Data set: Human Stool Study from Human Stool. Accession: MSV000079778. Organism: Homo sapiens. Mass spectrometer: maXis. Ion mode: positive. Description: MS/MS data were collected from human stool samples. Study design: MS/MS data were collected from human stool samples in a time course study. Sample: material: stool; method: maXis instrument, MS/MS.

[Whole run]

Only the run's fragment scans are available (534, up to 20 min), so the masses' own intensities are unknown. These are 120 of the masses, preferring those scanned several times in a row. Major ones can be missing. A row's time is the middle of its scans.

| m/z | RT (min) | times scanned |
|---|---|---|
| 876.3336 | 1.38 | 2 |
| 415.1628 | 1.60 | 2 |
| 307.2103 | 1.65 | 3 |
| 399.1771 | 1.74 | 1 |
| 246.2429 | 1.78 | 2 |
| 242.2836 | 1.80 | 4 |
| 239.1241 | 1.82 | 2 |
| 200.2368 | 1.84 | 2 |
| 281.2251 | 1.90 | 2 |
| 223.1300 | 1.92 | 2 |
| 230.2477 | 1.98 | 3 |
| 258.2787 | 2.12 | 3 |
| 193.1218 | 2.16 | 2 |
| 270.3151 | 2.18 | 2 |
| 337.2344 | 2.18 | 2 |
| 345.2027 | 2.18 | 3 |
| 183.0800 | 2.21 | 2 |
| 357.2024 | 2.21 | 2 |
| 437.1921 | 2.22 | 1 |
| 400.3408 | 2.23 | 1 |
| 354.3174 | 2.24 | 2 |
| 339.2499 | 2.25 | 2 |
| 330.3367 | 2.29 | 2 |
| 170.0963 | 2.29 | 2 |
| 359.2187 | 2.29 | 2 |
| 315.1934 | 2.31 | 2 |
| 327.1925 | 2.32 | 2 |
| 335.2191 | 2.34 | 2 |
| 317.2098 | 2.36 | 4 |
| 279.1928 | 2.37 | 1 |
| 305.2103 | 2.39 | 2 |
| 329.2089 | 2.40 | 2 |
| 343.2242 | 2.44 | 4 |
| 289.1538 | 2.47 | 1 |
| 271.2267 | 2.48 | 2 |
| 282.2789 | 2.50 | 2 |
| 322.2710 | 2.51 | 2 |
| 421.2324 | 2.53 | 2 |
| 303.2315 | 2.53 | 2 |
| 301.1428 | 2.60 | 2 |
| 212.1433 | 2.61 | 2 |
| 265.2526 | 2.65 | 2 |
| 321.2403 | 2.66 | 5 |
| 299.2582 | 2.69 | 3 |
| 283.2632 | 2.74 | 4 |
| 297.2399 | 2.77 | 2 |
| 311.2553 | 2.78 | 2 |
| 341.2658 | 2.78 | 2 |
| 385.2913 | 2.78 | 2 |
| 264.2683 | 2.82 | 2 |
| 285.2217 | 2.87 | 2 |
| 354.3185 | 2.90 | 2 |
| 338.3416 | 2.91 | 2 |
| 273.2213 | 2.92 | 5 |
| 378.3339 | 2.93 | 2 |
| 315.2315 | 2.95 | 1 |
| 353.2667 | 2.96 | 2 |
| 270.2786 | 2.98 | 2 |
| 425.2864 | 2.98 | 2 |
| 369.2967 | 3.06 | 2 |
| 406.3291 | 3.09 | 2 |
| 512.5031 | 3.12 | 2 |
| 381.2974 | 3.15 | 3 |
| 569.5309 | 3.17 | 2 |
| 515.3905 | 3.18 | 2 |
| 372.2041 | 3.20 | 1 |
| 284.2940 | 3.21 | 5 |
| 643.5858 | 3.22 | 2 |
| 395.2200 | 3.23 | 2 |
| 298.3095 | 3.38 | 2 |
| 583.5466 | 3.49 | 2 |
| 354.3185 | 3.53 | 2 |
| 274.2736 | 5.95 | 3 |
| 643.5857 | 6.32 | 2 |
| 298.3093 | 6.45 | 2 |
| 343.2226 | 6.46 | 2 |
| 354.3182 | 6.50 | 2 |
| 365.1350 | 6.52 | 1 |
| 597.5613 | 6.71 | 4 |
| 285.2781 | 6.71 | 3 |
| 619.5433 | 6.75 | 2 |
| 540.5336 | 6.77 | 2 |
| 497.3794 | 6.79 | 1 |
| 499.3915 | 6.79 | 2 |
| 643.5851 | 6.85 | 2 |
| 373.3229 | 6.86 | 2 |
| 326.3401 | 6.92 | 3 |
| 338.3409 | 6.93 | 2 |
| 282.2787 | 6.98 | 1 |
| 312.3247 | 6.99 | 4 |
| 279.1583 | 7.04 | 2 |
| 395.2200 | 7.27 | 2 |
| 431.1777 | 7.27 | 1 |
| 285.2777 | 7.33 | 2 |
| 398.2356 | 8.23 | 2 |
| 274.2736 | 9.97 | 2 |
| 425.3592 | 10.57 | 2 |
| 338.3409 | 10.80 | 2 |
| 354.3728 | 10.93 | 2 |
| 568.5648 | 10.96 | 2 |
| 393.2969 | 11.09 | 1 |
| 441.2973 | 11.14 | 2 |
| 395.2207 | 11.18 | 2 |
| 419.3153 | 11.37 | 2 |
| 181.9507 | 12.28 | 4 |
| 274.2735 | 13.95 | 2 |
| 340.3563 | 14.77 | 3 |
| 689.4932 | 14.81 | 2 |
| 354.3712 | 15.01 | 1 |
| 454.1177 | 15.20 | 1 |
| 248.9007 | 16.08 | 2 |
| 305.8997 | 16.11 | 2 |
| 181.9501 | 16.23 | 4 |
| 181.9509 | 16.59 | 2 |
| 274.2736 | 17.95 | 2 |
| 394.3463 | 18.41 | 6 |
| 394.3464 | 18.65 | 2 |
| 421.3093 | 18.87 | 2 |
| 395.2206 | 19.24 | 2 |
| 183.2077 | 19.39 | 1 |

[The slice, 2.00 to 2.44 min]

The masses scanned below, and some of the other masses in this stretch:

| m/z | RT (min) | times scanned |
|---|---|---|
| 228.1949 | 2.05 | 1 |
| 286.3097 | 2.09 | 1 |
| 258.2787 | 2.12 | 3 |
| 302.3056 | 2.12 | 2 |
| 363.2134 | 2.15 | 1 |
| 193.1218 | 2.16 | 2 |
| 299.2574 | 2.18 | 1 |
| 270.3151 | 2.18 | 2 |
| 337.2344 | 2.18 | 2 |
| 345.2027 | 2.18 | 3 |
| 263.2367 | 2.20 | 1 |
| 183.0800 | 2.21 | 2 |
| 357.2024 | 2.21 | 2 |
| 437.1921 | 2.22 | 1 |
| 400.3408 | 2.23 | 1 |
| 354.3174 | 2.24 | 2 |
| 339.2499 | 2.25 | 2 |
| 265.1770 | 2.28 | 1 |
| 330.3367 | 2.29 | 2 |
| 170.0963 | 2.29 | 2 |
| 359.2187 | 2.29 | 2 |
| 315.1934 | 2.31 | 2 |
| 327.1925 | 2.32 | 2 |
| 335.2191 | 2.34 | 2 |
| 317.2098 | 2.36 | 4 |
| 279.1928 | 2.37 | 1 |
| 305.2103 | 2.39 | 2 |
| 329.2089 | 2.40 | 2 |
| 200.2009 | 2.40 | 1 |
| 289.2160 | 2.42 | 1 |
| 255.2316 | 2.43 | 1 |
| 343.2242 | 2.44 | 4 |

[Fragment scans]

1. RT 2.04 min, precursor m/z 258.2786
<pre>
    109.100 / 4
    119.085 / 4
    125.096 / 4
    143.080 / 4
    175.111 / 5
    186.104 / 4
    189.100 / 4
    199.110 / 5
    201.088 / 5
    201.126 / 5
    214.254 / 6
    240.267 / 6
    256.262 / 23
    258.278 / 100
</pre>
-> Neutral losses: H2O to 240.267. Fragments: 240.267 C16H34N+, 214.254 C14H32N+, 109.100 C8H13+. Tentative composition C16H36NO+.

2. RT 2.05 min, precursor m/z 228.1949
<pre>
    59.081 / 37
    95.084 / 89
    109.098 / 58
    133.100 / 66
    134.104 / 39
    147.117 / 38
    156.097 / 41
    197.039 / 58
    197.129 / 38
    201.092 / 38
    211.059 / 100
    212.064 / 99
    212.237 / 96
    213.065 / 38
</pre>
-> Tentative composition C13H26NO2+.

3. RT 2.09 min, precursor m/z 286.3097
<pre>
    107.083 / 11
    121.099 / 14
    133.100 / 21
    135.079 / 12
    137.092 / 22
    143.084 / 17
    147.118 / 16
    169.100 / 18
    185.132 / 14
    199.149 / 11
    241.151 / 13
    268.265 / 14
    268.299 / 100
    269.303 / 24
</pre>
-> Neutral losses: H2O to 268.299. Tentative composition C18H40NO+.

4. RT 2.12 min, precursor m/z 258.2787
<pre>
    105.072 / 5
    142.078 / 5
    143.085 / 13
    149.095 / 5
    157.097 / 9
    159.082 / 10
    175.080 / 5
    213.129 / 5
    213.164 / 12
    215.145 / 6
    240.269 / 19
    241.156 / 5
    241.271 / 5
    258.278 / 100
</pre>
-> Neutral losses: H2O to 240.269. Tentative composition C16H36NO+.

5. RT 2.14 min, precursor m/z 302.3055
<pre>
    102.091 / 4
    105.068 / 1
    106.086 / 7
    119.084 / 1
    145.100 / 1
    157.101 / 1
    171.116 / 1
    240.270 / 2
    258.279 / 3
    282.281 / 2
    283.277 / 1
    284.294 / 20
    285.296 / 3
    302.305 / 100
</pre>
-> Neutral losses: H2O to 284.294. Assigned ions: 284.294 C18H38NO+, 258.279 C16H36NO+, 106.086 C4H12NO2+, 102.091 C5H12NO+. C18H40NO2+; most likely C18H39NO2 as [M+H]+. No structure assigned.

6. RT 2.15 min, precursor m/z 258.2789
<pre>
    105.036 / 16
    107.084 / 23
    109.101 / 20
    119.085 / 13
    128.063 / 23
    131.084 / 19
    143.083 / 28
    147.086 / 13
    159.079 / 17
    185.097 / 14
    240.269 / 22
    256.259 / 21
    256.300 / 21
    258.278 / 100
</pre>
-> Neutral losses: H2O to 240.269. Tentative composition C16H36NO+. A better scan would help confirm this.

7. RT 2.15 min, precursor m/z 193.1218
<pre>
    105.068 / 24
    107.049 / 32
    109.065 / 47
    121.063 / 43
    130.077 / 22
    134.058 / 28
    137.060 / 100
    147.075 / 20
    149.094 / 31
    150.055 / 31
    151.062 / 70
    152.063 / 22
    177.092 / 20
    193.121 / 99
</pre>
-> Neutral losses: C4H8 to 137.060. Peaks explained: 137.060 C8H9O2+, 109.065 C7H9O+. Tentative composition C12H17O2+.

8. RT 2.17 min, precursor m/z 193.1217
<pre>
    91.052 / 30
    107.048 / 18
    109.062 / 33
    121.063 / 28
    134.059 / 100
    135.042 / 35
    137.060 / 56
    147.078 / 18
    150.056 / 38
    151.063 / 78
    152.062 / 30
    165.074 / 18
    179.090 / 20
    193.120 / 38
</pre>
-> Neutral losses: C4H8 to 137.060. Peaks explained: 137.060 C8H9O2+, 107.048 C7H7O+, 91.052 C7H7+. Tentative composition C12H17O2+. Much of the strong signal is not assigned to this ion.

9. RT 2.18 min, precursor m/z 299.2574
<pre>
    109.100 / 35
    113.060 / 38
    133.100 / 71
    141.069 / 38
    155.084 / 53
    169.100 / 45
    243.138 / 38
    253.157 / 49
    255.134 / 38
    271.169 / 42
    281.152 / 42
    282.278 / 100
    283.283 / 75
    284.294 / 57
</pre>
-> No formula scored well. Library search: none.

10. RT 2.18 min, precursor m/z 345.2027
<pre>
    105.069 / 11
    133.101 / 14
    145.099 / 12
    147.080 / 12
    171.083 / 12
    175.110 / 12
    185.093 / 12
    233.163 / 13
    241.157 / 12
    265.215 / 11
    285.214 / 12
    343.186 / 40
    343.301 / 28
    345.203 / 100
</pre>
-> Tentative composition C19H30NaO4+. This spectrum alone may not be enough to confirm it.

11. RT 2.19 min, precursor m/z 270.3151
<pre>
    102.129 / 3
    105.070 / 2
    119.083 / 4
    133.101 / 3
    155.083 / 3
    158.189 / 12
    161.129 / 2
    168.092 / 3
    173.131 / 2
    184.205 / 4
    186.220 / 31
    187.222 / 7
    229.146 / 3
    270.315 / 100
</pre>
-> Assigned ions: 186.220 C12H28N+, 184.205 C12H26N+, 158.189 C10H24N+. Tentative composition C18H40N+.

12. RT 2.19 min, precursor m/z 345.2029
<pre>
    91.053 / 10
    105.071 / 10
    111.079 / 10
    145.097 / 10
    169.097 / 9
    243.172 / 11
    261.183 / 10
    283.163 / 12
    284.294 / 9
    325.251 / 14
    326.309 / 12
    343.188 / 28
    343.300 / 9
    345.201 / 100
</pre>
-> No formula scored well. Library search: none.

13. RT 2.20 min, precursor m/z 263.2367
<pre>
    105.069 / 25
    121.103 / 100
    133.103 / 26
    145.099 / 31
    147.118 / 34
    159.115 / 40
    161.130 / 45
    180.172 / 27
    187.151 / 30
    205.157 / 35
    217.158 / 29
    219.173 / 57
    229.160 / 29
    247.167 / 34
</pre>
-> Tentative composition C18H31O+. Much of the strong signal is not assigned to this ion.

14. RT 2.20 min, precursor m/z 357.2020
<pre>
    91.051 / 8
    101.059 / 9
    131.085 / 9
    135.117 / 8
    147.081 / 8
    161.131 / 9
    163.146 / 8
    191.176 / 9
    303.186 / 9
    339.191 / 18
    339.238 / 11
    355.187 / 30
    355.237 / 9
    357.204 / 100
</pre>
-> Neutral losses: H2O to 339.191. Fragments: 339.191 C20H28NaO3+, 147.081 C10H11O+, 135.117 C10H15+, 101.059 C5H9O2+. Tentative composition C20H30NaO4+.

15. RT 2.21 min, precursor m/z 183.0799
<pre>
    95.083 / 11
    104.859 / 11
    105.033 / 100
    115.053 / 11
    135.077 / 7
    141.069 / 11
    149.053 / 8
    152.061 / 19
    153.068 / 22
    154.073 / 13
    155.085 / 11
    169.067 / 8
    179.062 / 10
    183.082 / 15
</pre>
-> Neutral losses: CO to 155.085, CH2O to 153.068, C2H2O to 141.069, C6H6 to 105.033. Peaks explained: 153.068 C12H9+, 105.033 C7H5O+. C13H11O+; most likely C13H10O as [M+H]+. No structure assigned.
Possible structures for C13H10O [M+H]+ (probability):
Xanthene, c1ccc2c(c1)Cc1ccccc1O2: 0.24
2-(3-phenylpropa-1,2-dienyl)furan, C(=Cc1ccccc1)=Cc1ccco1: 0.13
Atractylodin, CC=CC#CC#CC=Cc1ccco1: 0.12
Carlina oxide, C(#Cc1ccco1)Cc1ccccc1: 0.08
Benzophenone, O=C(c1ccccc1)c1ccccc1: 0.06
something else: 0.37

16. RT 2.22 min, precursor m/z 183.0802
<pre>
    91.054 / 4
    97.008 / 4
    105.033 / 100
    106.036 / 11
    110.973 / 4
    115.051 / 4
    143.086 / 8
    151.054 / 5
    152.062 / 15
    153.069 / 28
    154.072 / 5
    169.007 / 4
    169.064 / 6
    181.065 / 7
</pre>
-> Assigned ions: 169.064 C12H9O+, 153.069 C12H9+, 151.054 C12H7+, 105.033 C7H5O+. Composition C13H11O+; not identified further.

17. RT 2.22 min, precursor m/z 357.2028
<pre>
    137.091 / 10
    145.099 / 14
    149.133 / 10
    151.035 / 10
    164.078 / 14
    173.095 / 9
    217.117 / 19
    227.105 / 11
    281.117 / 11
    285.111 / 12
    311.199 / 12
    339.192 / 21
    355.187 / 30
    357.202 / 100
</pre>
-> Neutral losses: H2O to 339.192, CH2O2 to 311.199. Ranked ion formulas (unconfirmed): C17H29N2O6+, score 0.70. The first would be C17H28N2O6 as [M+H]+. Under C17H29N2O6+: assigned product ions: 339.192 C17H27N2O5+, 285.111 C12H17N2O6+, 217.117 C9H17N2O4+, 145.099 C6H13N2O2+. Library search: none.

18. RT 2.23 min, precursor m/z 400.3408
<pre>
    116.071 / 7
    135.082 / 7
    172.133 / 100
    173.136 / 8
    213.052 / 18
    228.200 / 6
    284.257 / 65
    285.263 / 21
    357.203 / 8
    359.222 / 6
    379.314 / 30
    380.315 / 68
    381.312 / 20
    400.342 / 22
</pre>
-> Fragment formulas: 284.257 C17H34NO2+, 172.133 C9H18NO2+, 135.082 C9H11O+, 116.071 C5H10NO2+. Composition C23H46NO4+; not identified further.

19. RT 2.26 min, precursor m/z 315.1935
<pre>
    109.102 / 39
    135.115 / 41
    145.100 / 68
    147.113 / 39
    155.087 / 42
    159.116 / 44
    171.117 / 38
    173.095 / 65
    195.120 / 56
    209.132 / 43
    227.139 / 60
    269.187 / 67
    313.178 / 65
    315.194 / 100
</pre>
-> Neutral losses: CH2O2 to 269.187. Tentative composition C20H27O3+. A better scan would help confirm this.

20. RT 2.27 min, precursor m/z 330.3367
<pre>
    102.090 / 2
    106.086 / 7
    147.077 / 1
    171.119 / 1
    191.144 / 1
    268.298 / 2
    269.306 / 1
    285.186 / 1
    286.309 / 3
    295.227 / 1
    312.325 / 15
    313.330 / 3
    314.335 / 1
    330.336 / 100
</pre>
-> Assigned product ions: 312.325 C20H42NO+, 286.309 C18H40NO+. Composition C20H44NO2+; not identified further. Likely class: Fatty Acyls.

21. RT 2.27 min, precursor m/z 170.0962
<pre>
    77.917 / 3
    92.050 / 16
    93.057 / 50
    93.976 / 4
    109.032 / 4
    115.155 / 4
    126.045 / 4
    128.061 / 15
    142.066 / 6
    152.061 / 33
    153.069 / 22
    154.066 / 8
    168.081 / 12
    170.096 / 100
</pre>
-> Assigned ions: 153.069 C12H9+, 142.066 C10H8N+, 92.050 C6H6N+. Composition C12H12N+; not identified further.

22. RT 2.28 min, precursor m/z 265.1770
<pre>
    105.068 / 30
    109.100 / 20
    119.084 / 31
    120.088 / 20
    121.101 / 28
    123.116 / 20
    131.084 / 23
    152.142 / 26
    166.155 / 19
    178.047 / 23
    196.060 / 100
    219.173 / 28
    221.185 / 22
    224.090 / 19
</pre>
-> Neutral losses: CH2O2 to 219.173. No formula scored well. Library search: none.

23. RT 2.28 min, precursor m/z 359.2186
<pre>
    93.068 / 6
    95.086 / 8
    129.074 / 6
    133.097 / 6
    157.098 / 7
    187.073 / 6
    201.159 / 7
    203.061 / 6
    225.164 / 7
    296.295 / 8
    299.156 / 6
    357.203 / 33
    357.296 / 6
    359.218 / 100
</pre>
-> Fragment formulas: 187.073 C10H12NaO2+, 95.086 C7H11+. Tentative composition C20H32NaO4+.

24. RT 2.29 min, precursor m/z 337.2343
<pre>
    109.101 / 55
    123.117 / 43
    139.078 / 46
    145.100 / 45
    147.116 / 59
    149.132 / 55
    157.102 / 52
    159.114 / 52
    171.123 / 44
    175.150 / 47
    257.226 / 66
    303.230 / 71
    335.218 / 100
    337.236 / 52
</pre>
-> Ranked ion formulas (unconfirmed): C20H33O4+, score 0.70. Under C20H33O4+: fragment formulas: 257.226 C19H29+, 147.116 C11H15+, 109.101 C8H13+. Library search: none.

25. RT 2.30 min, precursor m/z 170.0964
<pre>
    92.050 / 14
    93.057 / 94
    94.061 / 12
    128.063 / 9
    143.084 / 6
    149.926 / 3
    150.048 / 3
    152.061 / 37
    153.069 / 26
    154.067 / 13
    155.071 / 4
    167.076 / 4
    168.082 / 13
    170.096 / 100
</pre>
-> Fragments: 154.067 C11H8N+, 153.069 C12H9+, 92.050 C6H6N+. Composition C12H12N+; not identified further.

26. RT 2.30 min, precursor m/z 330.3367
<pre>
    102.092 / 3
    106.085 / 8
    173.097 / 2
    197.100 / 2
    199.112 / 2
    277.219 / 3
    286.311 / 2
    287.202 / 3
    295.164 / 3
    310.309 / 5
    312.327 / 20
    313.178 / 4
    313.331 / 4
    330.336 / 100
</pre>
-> Neutral losses: H2O to 312.327. Fragment formulas: 312.327 C20H42NO+, 286.311 C18H40NO+, 106.085 C4H12NO2+, 102.092 C5H12NO+. Tentative composition C20H44NO2+.

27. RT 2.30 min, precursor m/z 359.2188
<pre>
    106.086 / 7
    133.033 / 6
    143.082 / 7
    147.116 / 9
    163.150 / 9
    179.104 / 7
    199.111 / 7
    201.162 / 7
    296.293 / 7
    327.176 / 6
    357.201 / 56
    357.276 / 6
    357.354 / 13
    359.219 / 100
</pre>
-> Fragments: 199.111 C12H16NaO+, 179.104 C9H16NaO2+, 163.150 C12H19+. Tentative composition C20H32NaO4+.

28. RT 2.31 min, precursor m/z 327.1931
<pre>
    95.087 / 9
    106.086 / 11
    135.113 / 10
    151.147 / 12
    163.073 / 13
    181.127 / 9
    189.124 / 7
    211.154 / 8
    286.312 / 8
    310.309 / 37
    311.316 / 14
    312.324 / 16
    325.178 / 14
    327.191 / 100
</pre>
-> Composition C19H28NaO3+; not identified further. Another ion of the same compound would help confirm this.

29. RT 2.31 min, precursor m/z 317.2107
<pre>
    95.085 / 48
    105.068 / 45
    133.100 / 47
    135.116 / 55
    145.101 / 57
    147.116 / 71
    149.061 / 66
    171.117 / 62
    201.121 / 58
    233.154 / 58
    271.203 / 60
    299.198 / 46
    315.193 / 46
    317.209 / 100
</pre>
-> Fragment formulas: 271.203 C19H27O+, 233.154 C15H21O2+, 171.117 C13H15+, 149.061 C9H9O2+, 147.116 C11H15+, 145.101 C11H13+. Composition C20H29O3+; not identified further.

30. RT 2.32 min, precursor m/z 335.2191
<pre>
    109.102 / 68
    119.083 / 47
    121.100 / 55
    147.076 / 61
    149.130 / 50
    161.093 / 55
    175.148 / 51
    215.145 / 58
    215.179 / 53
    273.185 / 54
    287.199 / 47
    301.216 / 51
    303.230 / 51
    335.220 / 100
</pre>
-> Peaks explained: 273.185 C18H25O2+, 215.145 C15H19O+, 121.100 C9H13+, 109.102 C8H13+. Tentative composition C20H31O4+.

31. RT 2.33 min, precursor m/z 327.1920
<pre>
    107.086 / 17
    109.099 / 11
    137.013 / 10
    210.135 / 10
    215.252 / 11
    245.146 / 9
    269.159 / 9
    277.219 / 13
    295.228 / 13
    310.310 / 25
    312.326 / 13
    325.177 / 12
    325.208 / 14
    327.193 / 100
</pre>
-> Composition C19H28NaO3+; not identified further. Another ion of the same compound would help confirm this.

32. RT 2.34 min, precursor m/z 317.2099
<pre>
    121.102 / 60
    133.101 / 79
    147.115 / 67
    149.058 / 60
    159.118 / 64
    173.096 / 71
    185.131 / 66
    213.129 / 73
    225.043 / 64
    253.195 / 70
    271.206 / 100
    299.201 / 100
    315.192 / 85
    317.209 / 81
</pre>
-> Neutral losses: H2O to 299.201, CH2O2 to 271.206, CH2O2 + H2O to 253.195. Peaks explained: 299.201 C20H27O2+, 271.206 C19H27O+. C20H29O3+; most likely C20H28O3 as [M+H]+. No structure assigned.

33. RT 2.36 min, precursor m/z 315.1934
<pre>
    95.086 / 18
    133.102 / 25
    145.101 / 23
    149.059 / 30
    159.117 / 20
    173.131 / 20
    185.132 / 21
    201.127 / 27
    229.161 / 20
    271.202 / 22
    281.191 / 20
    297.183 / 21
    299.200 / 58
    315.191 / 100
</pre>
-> Neutral losses: H2O to 297.183, CO2 to 271.202. No formula scored well. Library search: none. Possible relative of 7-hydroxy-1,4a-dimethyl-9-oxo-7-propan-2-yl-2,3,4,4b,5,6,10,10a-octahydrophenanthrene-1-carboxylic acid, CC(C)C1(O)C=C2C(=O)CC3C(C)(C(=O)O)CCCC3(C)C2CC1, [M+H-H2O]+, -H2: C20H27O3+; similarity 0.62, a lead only.

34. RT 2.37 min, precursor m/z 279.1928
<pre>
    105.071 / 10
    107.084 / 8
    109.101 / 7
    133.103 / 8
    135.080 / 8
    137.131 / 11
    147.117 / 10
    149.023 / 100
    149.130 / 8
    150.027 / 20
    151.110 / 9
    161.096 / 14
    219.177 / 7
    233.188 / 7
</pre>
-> Ranked ion formulas (unconfirmed): C17H27O3+, score 0.36. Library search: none.

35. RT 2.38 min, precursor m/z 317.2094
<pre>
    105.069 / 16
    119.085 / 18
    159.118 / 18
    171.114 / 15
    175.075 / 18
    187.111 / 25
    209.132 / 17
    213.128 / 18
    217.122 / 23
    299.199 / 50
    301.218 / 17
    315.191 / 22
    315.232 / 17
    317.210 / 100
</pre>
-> Assigned ions: 299.199 C20H27O2+, 217.122 C14H17O2+, 213.128 C15H17O+, 187.111 C13H15O+, 175.075 C11H11O2+, 119.085 C9H11+. Composition C20H29O3+; not identified further.

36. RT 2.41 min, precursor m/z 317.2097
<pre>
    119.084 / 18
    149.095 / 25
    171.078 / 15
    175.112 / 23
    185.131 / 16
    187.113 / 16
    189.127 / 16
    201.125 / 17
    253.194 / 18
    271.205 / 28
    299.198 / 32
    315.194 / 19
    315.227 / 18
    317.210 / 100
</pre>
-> Neutral losses: H2O to 299.198, CH2O2 to 271.205, CH2O2 + H2O to 253.194. C20H29O3+; most likely C20H28O3 as [M+H]+. No structure assigned.
Possible structures for C20H28O3 [M+H]+ (probability):
CC(C)c1ccc2c(c1)C(O)CC1C(C)(C(=O)O)CCCC21C: 0.15
7-oxo-13-epi-pimara-8,15-dien-18-oic acid, C=CC1(C)CCC2=C(C1)C(=O)CC1C(C)(C(=O)O)CCCC21C: 0.03
something else: 0.82

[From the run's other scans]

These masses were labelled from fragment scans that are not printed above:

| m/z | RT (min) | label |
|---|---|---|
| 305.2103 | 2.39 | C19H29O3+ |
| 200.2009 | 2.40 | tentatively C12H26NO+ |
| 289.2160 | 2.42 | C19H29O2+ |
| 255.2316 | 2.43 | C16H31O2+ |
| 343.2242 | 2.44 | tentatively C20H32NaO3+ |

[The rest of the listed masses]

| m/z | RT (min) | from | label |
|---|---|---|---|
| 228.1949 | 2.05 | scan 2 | tentatively C13H26NO2+ |
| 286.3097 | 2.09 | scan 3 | tentatively C18H40NO+ |
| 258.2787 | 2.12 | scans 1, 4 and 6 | tentatively C16H36NO+ |
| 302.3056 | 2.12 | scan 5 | probably C18H39NO2 [M+H]+ |
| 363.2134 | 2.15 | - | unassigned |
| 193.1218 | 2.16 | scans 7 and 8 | tentatively C12H17O2+ |
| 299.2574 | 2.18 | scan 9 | unassigned |
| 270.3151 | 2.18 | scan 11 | tentatively C18H40N+ |
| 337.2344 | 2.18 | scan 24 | unassigned |
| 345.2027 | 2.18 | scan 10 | tentatively C19H30NaO4+ |
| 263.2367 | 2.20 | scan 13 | tentatively C18H31O+ (the spectrum may be mixed) |
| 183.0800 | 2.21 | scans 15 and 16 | probably C13H10O [M+H]+ |
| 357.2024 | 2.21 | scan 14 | tentatively C20H30NaO4+ |
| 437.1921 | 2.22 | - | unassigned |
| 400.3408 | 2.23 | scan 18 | C23H46NO4+ |
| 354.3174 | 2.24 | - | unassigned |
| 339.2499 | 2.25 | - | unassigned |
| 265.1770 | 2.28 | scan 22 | unassigned |
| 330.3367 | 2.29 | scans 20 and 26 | C20H44NO2+ |
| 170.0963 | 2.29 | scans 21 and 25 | C12H12N+ |
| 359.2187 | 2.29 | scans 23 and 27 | tentatively C20H32NaO4+ |
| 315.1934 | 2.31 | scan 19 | tentatively C20H27O3+ |
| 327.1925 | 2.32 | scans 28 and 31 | probably C19H28NaO3+ |
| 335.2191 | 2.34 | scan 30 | tentatively C20H31O4+ |
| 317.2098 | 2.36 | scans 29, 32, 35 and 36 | probably C20H28O3 [M+H]+ |
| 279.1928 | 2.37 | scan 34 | unassigned |
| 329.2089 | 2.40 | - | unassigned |